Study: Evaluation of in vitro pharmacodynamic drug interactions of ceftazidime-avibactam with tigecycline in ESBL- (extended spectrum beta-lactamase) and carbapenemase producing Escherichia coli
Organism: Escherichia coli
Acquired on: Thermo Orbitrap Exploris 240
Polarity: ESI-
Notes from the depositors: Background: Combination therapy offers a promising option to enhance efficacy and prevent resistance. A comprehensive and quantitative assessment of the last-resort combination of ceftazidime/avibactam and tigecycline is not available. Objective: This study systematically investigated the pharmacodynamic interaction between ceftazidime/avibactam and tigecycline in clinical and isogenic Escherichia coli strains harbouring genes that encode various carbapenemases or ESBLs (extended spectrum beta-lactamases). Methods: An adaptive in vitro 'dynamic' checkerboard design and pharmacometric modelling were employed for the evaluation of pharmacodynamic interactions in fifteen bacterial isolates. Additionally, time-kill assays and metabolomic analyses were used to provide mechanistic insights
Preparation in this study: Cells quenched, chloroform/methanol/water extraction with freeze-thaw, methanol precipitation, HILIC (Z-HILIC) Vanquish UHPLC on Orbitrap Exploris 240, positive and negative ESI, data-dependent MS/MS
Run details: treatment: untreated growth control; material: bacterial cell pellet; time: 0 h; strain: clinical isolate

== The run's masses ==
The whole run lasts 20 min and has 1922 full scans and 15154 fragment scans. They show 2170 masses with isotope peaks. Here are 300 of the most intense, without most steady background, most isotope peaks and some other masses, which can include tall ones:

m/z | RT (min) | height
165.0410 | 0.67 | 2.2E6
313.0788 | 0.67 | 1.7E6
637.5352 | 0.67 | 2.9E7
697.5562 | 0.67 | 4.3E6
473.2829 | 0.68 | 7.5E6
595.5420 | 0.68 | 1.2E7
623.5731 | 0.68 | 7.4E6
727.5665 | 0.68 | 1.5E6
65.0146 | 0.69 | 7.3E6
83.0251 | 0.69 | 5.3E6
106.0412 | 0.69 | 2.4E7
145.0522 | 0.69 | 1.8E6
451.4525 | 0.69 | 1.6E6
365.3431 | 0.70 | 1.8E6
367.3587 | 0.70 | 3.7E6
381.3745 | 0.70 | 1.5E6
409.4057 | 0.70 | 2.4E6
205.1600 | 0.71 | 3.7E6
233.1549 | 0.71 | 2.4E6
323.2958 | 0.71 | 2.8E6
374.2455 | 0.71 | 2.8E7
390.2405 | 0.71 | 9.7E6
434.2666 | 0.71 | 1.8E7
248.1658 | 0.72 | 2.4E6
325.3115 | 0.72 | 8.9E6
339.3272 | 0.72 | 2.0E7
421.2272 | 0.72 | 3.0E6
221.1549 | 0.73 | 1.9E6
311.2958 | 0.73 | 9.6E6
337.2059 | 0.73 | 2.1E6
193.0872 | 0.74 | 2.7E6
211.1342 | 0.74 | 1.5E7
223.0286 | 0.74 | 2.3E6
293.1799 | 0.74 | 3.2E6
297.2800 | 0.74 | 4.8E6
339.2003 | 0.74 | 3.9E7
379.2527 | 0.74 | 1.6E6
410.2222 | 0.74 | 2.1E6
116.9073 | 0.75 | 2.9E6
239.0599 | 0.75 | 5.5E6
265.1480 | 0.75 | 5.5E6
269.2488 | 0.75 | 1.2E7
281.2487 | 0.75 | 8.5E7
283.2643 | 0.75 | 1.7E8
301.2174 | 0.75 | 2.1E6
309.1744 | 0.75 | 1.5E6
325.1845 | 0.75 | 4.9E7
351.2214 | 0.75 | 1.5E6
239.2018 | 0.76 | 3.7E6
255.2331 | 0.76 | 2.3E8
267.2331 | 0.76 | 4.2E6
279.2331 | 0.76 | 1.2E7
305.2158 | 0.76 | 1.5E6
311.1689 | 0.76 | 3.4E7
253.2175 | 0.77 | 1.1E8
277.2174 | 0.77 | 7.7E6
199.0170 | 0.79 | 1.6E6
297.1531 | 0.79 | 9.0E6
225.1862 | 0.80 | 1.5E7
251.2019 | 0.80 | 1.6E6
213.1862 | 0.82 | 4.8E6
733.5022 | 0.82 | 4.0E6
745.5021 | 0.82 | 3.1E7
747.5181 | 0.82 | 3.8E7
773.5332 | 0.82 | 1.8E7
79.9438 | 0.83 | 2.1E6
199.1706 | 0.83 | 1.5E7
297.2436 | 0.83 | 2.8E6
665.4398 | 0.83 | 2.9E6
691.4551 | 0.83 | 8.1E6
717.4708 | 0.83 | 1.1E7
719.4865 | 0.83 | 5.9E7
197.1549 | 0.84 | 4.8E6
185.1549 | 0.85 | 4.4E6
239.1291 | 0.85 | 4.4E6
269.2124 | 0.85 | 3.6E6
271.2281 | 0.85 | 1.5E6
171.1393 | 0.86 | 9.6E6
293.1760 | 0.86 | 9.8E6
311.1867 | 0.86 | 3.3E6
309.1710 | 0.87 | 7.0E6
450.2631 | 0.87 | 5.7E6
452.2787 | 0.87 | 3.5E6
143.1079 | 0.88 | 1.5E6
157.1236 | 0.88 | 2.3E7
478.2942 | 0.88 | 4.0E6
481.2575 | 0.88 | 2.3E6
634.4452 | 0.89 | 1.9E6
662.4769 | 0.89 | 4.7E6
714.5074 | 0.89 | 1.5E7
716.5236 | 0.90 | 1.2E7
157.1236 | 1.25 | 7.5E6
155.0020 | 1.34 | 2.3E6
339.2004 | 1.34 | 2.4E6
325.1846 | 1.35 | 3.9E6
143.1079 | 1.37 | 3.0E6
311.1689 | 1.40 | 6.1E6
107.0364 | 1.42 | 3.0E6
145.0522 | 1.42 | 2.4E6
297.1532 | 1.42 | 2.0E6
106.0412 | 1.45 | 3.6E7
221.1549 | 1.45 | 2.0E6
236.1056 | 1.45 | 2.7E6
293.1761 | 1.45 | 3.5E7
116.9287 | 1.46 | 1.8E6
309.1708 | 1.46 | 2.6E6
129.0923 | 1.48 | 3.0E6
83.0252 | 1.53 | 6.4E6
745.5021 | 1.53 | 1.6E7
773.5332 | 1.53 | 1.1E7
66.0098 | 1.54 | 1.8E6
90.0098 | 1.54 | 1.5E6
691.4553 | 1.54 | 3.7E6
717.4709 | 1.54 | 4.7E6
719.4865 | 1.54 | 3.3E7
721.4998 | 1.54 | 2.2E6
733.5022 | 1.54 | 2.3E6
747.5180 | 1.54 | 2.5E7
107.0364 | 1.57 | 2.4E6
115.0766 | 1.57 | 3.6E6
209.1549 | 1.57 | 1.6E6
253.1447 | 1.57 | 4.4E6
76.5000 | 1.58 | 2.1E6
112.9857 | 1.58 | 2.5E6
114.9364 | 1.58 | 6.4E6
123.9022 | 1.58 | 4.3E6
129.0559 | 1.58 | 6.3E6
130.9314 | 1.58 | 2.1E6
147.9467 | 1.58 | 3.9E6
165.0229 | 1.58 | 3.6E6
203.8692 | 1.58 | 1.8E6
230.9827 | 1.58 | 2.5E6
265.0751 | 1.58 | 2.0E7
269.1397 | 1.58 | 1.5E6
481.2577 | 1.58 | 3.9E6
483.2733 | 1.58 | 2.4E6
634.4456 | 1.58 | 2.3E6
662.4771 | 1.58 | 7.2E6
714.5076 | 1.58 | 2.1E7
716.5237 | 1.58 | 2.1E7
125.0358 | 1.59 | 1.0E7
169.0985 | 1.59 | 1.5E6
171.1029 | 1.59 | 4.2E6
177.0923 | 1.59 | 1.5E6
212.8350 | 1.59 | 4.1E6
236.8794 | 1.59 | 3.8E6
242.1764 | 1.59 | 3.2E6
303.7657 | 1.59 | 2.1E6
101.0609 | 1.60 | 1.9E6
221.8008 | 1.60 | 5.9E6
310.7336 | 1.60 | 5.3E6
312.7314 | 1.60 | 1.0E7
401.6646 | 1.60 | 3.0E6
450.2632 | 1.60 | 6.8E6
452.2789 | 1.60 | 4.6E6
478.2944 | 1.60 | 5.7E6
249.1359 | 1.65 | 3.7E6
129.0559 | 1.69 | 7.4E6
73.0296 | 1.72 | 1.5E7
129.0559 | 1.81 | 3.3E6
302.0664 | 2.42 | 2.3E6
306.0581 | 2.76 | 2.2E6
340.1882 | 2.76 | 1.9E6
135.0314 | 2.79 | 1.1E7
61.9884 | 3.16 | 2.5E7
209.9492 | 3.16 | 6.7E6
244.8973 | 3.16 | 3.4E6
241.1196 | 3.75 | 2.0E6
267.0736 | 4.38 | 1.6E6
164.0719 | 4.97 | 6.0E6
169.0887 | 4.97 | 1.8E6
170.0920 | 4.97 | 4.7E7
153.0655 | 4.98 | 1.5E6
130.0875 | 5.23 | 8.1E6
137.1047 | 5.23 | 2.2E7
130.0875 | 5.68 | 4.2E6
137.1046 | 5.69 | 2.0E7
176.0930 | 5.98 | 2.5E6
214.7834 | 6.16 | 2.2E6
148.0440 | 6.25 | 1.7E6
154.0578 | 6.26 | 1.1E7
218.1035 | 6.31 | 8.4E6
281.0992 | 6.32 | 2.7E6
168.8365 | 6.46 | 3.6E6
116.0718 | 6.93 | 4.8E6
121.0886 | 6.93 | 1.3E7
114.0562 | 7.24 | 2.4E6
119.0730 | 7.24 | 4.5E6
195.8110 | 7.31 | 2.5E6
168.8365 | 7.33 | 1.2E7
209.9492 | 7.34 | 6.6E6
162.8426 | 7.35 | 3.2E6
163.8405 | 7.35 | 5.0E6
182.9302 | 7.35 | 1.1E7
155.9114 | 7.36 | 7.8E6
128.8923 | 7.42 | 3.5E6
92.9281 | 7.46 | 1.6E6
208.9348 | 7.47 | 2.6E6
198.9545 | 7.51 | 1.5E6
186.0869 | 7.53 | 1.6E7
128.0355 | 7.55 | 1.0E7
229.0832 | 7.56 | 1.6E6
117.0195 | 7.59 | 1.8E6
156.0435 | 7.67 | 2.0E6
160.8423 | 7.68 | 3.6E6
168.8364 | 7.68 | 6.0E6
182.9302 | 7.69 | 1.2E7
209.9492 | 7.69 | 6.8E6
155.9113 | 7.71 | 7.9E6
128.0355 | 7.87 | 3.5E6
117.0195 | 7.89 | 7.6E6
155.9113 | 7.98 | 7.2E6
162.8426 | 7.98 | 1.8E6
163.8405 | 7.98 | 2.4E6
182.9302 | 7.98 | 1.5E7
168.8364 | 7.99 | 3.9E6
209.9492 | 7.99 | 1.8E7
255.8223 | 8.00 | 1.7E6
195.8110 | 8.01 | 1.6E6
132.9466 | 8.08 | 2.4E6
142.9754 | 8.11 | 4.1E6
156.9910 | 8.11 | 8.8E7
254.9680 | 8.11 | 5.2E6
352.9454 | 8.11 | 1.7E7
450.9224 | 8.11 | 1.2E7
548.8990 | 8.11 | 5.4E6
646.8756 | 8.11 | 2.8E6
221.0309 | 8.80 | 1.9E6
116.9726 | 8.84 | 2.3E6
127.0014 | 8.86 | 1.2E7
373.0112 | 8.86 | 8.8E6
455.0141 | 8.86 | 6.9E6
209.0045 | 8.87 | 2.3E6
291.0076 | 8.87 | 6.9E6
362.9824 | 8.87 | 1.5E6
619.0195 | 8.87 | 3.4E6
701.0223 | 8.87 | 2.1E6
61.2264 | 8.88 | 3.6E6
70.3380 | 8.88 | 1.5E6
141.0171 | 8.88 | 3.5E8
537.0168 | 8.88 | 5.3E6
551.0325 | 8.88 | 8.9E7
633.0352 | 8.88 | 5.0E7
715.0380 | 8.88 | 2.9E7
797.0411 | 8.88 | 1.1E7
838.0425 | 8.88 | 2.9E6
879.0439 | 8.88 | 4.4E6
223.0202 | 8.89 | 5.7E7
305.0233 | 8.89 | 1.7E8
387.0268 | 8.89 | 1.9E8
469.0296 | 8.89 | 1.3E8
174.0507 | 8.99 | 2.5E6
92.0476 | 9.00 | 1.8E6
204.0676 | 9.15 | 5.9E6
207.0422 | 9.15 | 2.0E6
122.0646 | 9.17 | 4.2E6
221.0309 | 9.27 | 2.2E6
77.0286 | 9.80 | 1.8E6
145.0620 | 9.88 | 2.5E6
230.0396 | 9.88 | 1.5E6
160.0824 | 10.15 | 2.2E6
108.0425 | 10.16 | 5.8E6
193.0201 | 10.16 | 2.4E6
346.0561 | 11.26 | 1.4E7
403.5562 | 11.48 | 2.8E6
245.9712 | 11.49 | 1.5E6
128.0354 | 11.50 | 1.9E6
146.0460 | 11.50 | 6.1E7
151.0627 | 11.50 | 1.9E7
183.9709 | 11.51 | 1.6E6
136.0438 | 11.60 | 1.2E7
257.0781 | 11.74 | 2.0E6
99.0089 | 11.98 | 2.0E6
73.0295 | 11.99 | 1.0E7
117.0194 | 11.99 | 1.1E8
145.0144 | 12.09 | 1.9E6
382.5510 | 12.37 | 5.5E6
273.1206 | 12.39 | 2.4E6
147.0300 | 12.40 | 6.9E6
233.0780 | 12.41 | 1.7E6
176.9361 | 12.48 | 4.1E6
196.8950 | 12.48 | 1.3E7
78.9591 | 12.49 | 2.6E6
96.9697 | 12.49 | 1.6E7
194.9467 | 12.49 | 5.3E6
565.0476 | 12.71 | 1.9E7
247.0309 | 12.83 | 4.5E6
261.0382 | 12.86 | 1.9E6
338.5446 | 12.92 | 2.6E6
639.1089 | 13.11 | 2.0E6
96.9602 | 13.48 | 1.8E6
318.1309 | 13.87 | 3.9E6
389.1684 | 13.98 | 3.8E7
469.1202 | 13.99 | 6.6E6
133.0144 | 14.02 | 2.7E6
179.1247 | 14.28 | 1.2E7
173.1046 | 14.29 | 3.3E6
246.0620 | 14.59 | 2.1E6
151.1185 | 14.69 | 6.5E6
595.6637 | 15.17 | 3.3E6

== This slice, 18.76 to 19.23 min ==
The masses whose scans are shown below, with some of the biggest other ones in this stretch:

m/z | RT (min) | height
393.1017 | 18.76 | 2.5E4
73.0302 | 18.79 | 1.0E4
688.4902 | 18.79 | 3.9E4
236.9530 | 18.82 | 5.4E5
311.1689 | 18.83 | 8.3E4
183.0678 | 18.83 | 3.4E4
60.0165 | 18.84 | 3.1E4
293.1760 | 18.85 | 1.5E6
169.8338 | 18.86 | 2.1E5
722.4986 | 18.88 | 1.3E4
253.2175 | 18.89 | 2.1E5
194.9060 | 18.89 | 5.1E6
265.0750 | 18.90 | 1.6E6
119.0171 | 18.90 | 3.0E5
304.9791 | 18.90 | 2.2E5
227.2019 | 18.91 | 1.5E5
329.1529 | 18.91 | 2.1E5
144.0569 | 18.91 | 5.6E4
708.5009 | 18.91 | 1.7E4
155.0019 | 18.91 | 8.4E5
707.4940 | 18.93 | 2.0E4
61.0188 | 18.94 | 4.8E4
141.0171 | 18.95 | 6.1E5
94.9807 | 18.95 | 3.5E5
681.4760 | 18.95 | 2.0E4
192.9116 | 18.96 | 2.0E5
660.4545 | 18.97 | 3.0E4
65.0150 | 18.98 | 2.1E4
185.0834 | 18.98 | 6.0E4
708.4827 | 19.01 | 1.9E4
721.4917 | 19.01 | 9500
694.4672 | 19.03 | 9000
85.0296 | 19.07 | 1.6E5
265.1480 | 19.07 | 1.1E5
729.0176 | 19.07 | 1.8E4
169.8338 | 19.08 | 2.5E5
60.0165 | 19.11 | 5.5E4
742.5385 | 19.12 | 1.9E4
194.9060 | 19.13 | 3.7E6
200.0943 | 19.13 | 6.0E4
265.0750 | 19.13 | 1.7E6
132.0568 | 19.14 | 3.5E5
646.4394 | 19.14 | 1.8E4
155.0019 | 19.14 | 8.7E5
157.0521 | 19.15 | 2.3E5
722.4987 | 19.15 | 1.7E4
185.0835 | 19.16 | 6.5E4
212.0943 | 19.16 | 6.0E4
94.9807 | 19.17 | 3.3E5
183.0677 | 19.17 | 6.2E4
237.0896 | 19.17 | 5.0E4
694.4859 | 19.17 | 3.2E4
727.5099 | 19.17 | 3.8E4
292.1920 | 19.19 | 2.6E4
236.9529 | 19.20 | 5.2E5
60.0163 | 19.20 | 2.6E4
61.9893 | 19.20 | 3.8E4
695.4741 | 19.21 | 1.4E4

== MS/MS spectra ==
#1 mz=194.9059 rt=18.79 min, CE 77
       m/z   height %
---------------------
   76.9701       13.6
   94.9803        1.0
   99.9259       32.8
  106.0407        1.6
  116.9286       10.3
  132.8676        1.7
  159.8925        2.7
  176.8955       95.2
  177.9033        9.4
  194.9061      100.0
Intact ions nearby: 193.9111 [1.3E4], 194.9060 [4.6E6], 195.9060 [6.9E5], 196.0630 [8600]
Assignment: Reads as inorganic or metal-containing ion.

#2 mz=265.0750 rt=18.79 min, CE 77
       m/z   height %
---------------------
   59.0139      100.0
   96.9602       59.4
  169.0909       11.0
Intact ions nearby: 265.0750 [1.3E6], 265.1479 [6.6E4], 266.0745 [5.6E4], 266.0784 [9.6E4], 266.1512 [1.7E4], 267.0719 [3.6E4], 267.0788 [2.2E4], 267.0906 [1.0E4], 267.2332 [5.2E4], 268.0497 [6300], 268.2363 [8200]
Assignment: Tentative composition C10H17O6S-.
Annotated peaks:
- 59.0139 = C2H3O2-
- 96.9602 = HO4S-

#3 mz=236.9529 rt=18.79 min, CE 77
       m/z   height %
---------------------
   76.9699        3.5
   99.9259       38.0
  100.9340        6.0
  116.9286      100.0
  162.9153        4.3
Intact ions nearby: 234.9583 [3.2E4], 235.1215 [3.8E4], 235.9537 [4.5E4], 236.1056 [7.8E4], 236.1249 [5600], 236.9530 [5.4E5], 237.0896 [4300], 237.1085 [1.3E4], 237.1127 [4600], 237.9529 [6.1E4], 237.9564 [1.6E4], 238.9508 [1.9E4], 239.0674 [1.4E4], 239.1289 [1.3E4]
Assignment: Reads as metal adduct ion.

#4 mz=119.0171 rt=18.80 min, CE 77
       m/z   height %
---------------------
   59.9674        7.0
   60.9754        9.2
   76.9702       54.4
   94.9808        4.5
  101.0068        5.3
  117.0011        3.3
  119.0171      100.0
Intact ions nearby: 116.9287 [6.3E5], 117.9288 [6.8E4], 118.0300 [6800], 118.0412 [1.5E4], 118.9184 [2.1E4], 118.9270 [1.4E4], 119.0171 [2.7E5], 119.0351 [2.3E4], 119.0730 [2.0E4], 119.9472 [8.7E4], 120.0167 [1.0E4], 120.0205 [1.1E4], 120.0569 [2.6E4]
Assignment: Tentative composition C4H7O2S-. Class: Sulfonyls.
Annotated peaks:
- 60.9754 = CHOS- loss of C3H6O
- 76.9702 = CHO2S- loss of C3H6
- 101.0068 = C4H5OS- loss of H2O
- 119.0171 = precursor

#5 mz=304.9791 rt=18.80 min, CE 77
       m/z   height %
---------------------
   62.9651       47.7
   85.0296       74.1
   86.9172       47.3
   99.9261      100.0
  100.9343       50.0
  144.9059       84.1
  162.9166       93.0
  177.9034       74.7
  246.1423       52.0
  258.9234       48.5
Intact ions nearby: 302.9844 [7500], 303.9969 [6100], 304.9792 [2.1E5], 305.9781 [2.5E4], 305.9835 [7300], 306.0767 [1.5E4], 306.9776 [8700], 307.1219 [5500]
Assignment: Reads as inorganic or metal-containing ion.

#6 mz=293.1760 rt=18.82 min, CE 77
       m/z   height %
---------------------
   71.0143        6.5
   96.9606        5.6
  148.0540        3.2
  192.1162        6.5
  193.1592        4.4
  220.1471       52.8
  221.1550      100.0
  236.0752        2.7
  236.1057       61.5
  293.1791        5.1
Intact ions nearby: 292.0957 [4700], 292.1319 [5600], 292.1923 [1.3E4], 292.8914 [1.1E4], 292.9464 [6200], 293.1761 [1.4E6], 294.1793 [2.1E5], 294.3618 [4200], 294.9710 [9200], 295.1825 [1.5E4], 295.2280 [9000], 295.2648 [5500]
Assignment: [M-H]- of C17H26O4; probably CC(C)(C)C1=CC(O)(CCC(=O)O)C=C(C(C)(C)C)C1=O or a near isomer. Class: Prenol lipids.
Possible structures for C17H26O4 [M-H]- (probability):
- CC(C)(C)C1=CC(O)(CCC(=O)O)C=C(C(C)(C)C)C1=O (0.44)
- none of these (0.56)
Annotated peaks:
- 71.0143 = C3H3O2-
- 193.1592 = C13H21O-
- 220.1471 = C14H20O2-•
- 221.1550 = C14H21O2- loss of C3H4O2
- 236.1057 = C13H16O4-•
- 293.1791 = precursor

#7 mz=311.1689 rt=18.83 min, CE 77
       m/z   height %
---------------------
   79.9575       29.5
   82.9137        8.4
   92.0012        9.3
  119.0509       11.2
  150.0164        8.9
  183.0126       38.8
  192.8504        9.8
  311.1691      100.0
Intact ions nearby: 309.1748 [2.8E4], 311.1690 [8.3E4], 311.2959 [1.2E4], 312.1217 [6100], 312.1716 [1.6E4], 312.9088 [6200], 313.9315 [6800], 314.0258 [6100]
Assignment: C17H27O3S-; most likely C17H28O3S as [M-H]-. No structure assigned. Class: Benzene and substituted derivatives.
Possible structures for C17H28O3S [M-H]- (probability):
- 4-undecan-3-ylbenzenesulfonic acid, CCCCCCCCC(CC)c1ccc(S(=O)(=O)O)cc1 (0.10)
- C11-LAS, CCCCCCC(CCCC)c1ccc(S(=O)(=O)O)cc1 (0.07)
- 4-undecan-6-ylbenzenesulfonic acid, CCCCCC(CCCCC)c1ccc(S(=O)(=O)O)cc1 (0.05)
- 4-undecan-2-ylbenzenesulfonic acid, CCCCCCCCCC(C)c1ccc(S(=O)(=O)O)cc1 (0.04)
- none of these (0.74)
Annotated peaks:
- 119.0509 = C8H7O-
- 183.0126 = C8H7O3S-
- 311.1691 = precursor

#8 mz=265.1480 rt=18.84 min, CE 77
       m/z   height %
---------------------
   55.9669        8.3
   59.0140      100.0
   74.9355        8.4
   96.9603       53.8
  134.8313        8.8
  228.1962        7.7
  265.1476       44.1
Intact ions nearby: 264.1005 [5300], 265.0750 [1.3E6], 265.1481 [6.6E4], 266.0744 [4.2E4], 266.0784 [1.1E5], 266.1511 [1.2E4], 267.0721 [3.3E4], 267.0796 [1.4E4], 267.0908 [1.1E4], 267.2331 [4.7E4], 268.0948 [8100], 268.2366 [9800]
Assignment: C12H25O4S-; most likely C12H26O4S as [M-H]-. No structure assigned. The spectrum may be mixed.
Possible structures for C12H26O4S [M-H]- (probability):
- Dodecyl sulfate, CCCCCCCCCCCCOS(=O)(=O)O (0.30)
- none of these (0.70)
Annotated peaks:
- 59.0140 = C2H3O2-
- 96.9603 = HO4S-
- 265.1476 = precursor

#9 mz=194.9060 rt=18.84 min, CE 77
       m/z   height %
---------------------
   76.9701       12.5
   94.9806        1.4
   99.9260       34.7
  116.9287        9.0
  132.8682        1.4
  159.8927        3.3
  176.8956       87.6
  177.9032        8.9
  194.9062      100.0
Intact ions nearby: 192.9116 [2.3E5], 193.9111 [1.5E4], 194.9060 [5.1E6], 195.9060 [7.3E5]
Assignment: Reads as inorganic or metal-containing ion.

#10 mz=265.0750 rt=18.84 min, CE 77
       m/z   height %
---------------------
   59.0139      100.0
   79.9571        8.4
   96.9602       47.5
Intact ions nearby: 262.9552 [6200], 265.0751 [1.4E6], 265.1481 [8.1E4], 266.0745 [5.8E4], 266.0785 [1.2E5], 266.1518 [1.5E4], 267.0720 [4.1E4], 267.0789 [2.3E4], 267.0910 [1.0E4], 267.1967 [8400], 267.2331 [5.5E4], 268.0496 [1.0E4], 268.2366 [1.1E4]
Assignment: Tentative composition C10H17O6S-. A better scan would help confirm this.
Annotated peaks:
- 59.0139 = C2H3O2-
- 96.9602 = HO4S-

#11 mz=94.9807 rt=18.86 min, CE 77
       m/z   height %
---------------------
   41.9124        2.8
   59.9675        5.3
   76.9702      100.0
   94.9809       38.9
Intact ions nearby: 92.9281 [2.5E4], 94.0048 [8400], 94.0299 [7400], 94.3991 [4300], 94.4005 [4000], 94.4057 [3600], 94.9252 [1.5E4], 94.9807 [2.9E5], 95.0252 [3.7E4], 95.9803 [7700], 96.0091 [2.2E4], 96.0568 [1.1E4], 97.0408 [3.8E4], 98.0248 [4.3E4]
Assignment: Tentative composition CH3O3S-.
Possible structures for CH4O3S [M-H]- (probability):
- Methanesulfonic acid, CS(=O)(=O)O (0.10)
- none of these (0.90)
Annotated peaks:
- 76.9702 = CHO2S- loss of H2O
- 94.9809 = precursor

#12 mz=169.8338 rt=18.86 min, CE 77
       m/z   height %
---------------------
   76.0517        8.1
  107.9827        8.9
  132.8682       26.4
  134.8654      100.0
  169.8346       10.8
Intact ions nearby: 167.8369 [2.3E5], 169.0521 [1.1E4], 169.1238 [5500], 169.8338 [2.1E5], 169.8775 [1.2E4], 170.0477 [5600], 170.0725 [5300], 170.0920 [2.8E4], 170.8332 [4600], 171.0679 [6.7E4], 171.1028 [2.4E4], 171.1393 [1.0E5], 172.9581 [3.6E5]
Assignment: Reads as inorganic or metal-containing ion. A better scan would help confirm this.

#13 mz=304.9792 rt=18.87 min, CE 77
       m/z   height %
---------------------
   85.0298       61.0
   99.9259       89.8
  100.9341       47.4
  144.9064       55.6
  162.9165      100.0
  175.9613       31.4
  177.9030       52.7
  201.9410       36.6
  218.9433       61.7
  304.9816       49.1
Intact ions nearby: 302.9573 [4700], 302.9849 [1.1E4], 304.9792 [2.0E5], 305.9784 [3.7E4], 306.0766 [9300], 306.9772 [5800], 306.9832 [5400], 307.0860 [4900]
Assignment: Reads as inorganic or metal-containing ion.

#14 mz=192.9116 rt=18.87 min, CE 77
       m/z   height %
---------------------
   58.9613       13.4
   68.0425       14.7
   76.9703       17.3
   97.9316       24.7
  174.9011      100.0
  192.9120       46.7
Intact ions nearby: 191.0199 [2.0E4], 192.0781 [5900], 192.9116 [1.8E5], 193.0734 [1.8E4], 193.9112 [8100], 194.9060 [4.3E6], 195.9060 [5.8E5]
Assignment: Reads as inorganic or metal-containing ion. A better scan would help confirm this.

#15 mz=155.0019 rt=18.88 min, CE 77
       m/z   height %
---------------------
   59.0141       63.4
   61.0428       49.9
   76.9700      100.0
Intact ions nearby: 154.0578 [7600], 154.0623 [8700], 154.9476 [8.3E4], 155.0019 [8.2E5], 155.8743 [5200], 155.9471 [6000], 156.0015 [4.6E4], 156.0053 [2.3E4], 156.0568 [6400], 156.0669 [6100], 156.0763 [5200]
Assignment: Tentative composition C3H7O5S-.
Annotated peaks:
- 59.0141 = C2H3O2- loss of CH4O3S
- 76.9700 = CHO2S- loss of C2H6O3

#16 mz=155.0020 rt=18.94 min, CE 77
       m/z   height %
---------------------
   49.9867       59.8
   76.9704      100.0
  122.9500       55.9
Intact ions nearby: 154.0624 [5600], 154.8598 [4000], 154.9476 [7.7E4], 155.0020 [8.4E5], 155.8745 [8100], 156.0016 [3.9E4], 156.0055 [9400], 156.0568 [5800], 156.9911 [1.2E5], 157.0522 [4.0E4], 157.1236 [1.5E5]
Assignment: Tentative composition C3H7O5S-.

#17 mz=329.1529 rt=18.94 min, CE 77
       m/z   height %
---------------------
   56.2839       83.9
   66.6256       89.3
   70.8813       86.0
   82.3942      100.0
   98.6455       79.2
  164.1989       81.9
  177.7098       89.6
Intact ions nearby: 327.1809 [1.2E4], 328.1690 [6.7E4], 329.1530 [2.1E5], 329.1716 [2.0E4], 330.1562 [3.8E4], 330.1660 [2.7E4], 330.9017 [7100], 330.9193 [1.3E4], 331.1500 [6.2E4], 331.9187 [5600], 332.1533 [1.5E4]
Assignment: Tentative composition C17H26ClO4-. A better scan would help confirm this. Much of the strong signal is not assigned to this ion.

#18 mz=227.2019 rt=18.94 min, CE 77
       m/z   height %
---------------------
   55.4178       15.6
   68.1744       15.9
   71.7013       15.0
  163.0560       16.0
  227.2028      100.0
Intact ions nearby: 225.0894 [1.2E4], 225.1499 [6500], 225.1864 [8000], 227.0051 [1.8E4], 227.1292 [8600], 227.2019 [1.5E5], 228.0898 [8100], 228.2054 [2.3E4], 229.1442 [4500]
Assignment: Ion formula C14H27O2-; adduct and structure open. A better scan would help confirm this.

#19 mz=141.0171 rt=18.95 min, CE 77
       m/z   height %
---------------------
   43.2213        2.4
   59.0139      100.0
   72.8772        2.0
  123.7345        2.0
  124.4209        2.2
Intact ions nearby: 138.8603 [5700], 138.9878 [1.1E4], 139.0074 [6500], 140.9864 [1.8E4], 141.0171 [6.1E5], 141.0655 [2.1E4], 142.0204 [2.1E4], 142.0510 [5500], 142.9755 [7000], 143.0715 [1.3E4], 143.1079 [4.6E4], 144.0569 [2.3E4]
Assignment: Tentative composition C4H6NaO4-. This ion alone may not settle the call.
Annotated peaks:
- 59.0139 = C2H3O2- loss of C2H3NaO2

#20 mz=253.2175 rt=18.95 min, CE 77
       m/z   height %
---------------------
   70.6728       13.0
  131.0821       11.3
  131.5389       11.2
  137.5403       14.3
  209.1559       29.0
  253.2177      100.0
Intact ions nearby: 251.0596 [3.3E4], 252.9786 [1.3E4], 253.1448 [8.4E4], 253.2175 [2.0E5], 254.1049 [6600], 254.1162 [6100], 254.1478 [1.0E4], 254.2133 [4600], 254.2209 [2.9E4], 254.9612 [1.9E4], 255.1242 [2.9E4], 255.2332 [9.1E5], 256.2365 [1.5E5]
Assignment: Ion formula C16H29O2-; adduct and structure open. A better scan would help confirm this.

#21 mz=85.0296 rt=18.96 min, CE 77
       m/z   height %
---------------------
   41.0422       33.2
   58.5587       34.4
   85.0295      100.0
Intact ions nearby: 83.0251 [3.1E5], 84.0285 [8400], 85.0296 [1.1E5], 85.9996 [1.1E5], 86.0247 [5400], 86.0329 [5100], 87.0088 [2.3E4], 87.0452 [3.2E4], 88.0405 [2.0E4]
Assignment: Ion formula C4H5O2-; adduct and structure open. A better scan would help confirm this.

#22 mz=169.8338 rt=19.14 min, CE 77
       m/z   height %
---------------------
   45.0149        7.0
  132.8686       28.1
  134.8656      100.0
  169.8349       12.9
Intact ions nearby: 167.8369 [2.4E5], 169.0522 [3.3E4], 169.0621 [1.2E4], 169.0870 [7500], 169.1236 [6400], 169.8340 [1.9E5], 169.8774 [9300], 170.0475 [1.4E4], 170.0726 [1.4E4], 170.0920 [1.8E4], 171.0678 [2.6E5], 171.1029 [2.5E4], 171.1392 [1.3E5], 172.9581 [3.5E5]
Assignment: Reads as inorganic or metal-containing ion. A better scan would help confirm this.

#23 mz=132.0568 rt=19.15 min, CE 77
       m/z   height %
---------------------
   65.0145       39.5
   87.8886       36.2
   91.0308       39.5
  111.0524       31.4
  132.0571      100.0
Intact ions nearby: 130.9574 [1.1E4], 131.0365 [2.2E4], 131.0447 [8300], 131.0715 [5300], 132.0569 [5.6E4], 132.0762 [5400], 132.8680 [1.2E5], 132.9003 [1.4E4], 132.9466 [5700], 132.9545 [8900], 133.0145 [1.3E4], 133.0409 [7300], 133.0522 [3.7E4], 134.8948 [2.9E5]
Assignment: C7H6N3-; most likely C7H7N3 as [M-H]-. No structure assigned.
Annotated peaks:
- 65.0145 = C3HN2- loss of C4H5N
- 91.0308 = C5H3N2- loss of C2H3N
- 132.0571 = precursor

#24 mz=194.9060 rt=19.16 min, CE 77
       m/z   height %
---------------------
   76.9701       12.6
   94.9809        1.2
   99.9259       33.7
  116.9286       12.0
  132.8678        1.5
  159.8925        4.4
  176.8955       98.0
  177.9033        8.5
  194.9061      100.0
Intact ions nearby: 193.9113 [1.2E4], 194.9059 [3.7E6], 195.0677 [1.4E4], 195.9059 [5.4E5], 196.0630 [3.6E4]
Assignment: Reads as inorganic or metal-containing ion.

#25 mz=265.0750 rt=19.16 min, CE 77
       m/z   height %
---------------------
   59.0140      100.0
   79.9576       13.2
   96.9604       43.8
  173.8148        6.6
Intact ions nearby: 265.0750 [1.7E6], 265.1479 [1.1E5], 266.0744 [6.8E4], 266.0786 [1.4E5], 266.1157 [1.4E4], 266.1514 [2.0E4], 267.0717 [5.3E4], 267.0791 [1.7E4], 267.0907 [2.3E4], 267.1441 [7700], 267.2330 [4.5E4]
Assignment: Tentative composition C10H17O6S-. A better scan would help confirm this.
Annotated peaks:
- 59.0140 = C2H3O2-
- 96.9604 = HO4S-

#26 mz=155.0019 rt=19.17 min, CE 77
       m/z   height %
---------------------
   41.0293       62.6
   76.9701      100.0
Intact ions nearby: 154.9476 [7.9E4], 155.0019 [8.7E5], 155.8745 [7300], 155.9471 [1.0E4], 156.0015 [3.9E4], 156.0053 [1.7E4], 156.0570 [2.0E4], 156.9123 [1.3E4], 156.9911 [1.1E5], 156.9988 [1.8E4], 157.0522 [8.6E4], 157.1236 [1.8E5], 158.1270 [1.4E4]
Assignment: Ion formula C3H7O5S-; adduct and structure open. A better scan would help confirm this.
Annotated peaks:
- 76.9701 = CHO2S- loss of C2H6O3

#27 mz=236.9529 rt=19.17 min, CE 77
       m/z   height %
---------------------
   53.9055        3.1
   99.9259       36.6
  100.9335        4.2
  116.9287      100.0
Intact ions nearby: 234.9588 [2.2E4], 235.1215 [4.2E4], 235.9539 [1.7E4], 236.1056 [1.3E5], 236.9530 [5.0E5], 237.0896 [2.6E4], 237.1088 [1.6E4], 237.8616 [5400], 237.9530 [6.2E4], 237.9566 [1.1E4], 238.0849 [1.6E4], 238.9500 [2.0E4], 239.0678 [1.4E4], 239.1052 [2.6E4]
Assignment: Reads as inorganic or metal-containing ion. A better scan would help confirm this.

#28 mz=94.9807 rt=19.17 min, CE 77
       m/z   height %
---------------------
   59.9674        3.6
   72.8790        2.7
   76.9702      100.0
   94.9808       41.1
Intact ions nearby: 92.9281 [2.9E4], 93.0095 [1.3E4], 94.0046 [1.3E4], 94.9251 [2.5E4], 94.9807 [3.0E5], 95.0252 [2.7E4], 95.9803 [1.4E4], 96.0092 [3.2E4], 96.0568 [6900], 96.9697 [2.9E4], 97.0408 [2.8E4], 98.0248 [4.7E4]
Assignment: Ion formula CH3O3S-; adduct and structure open. A better scan would help confirm this.
Possible structures for CH4O3S [M-H]- (probability):
- C=S(=O)(O)O (0.14)
- Methanesulfonic acid, CS(=O)(=O)O (0.06)
- hydroxymethanesulfinic acid, O=S(O)CO (0.04)
- none of these (0.76)
Annotated peaks:
- 76.9702 = CHO2S- loss of H2O
- 94.9808 = precursor

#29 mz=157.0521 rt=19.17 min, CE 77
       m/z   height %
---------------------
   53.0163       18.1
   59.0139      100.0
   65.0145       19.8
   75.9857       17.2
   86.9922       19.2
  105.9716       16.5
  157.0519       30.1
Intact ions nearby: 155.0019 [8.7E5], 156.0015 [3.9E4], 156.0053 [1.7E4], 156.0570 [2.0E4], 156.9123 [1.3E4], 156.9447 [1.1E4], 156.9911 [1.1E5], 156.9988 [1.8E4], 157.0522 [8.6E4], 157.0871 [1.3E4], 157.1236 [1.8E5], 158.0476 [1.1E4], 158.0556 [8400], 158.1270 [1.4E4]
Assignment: Ion formula C8H5N4-; adduct and structure open. A better scan would help confirm this. The spectrum may be mixed.

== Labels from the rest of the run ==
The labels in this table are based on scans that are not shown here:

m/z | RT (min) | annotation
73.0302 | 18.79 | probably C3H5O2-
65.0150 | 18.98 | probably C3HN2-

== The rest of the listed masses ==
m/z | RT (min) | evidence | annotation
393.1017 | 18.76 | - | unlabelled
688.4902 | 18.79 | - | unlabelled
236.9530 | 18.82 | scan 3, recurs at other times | probably a metal adduct ion (perhaps background, or a peak's tail)
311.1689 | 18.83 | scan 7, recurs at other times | probably C17H28O3S [M-H]- (perhaps background, or a peak's tail)
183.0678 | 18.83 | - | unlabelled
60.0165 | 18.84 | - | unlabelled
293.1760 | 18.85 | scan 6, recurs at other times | likely CC(C)(C)C1=CC(O)(CCC(=O)O)C=C(C(C)(C)C)C1=O or an isomer, C17H26O4 [M-H]-, usually a lab contaminant (perhaps background, or a peak's tail)
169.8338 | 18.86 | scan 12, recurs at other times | probably an inorganic or metal-containing ion (perhaps background, or a peak's tail)
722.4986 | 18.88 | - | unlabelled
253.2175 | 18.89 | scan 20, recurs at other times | probably C16H29O2- (perhaps background, or a peak's tail)
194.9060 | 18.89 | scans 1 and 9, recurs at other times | probably an inorganic or metal-containing ion (perhaps background, or a peak's tail)
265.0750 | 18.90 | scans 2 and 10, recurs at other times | tentatively C10H17O6S- (perhaps background, or a peak's tail)
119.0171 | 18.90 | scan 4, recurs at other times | tentatively C4H7O2S- (perhaps background, or a peak's tail)
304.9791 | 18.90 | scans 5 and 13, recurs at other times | probably an inorganic or metal-containing ion (perhaps background, or a peak's tail)
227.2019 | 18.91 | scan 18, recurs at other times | probably C14H27O2- (perhaps background, or a peak's tail)
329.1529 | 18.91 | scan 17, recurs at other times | tentatively C17H26ClO4- (the spectrum may be mixed) (perhaps background, or a peak's tail)
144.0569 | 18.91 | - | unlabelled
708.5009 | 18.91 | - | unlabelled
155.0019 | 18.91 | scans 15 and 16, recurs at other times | tentatively C3H7O5S- (perhaps background, or a peak's tail)
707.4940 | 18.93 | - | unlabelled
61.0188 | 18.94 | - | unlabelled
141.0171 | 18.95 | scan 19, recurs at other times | tentatively C4H6NaO4- (perhaps background, or a peak's tail)
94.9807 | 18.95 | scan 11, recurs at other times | tentatively CH3O3S- (perhaps background, or a peak's tail)
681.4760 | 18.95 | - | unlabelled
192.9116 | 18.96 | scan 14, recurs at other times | probably an inorganic or metal-containing ion (perhaps background, or a peak's tail)
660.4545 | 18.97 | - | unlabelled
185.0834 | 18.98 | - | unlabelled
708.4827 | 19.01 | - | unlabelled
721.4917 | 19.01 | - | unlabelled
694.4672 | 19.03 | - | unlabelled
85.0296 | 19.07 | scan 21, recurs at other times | probably C4H5O2- (perhaps background, or a peak's tail)
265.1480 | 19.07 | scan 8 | probably C12H26O4S [M-H]- (the spectrum may be mixed)
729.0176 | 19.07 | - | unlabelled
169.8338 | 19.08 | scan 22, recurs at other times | probably an inorganic or metal-containing ion (perhaps background, or a peak's tail)
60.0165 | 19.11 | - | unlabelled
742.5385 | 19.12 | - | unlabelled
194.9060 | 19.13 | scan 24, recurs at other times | probably an inorganic or metal-containing ion (perhaps background, or a peak's tail)
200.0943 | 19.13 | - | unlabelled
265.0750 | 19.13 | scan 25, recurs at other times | tentatively C10H17O6S- (perhaps background, or a peak's tail)
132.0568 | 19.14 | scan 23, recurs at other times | probably C7H7N3 [M-H]- (perhaps background, or a peak's tail)
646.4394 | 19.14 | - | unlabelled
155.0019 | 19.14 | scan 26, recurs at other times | probably C3H7O5S- (perhaps background, or a peak's tail)
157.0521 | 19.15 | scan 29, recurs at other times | probably C8H5N4- (the spectrum may be mixed) (perhaps background, or a peak's tail)
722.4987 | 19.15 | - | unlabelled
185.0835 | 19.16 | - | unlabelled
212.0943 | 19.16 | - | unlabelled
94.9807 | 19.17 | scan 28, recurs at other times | probably CH3O3S- (perhaps background, or a peak's tail)
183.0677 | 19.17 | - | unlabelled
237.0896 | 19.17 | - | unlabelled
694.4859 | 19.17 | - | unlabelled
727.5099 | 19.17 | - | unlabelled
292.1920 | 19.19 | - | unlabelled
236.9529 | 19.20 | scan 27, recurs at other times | probably an inorganic or metal-containing ion (perhaps background, or a peak's tail)
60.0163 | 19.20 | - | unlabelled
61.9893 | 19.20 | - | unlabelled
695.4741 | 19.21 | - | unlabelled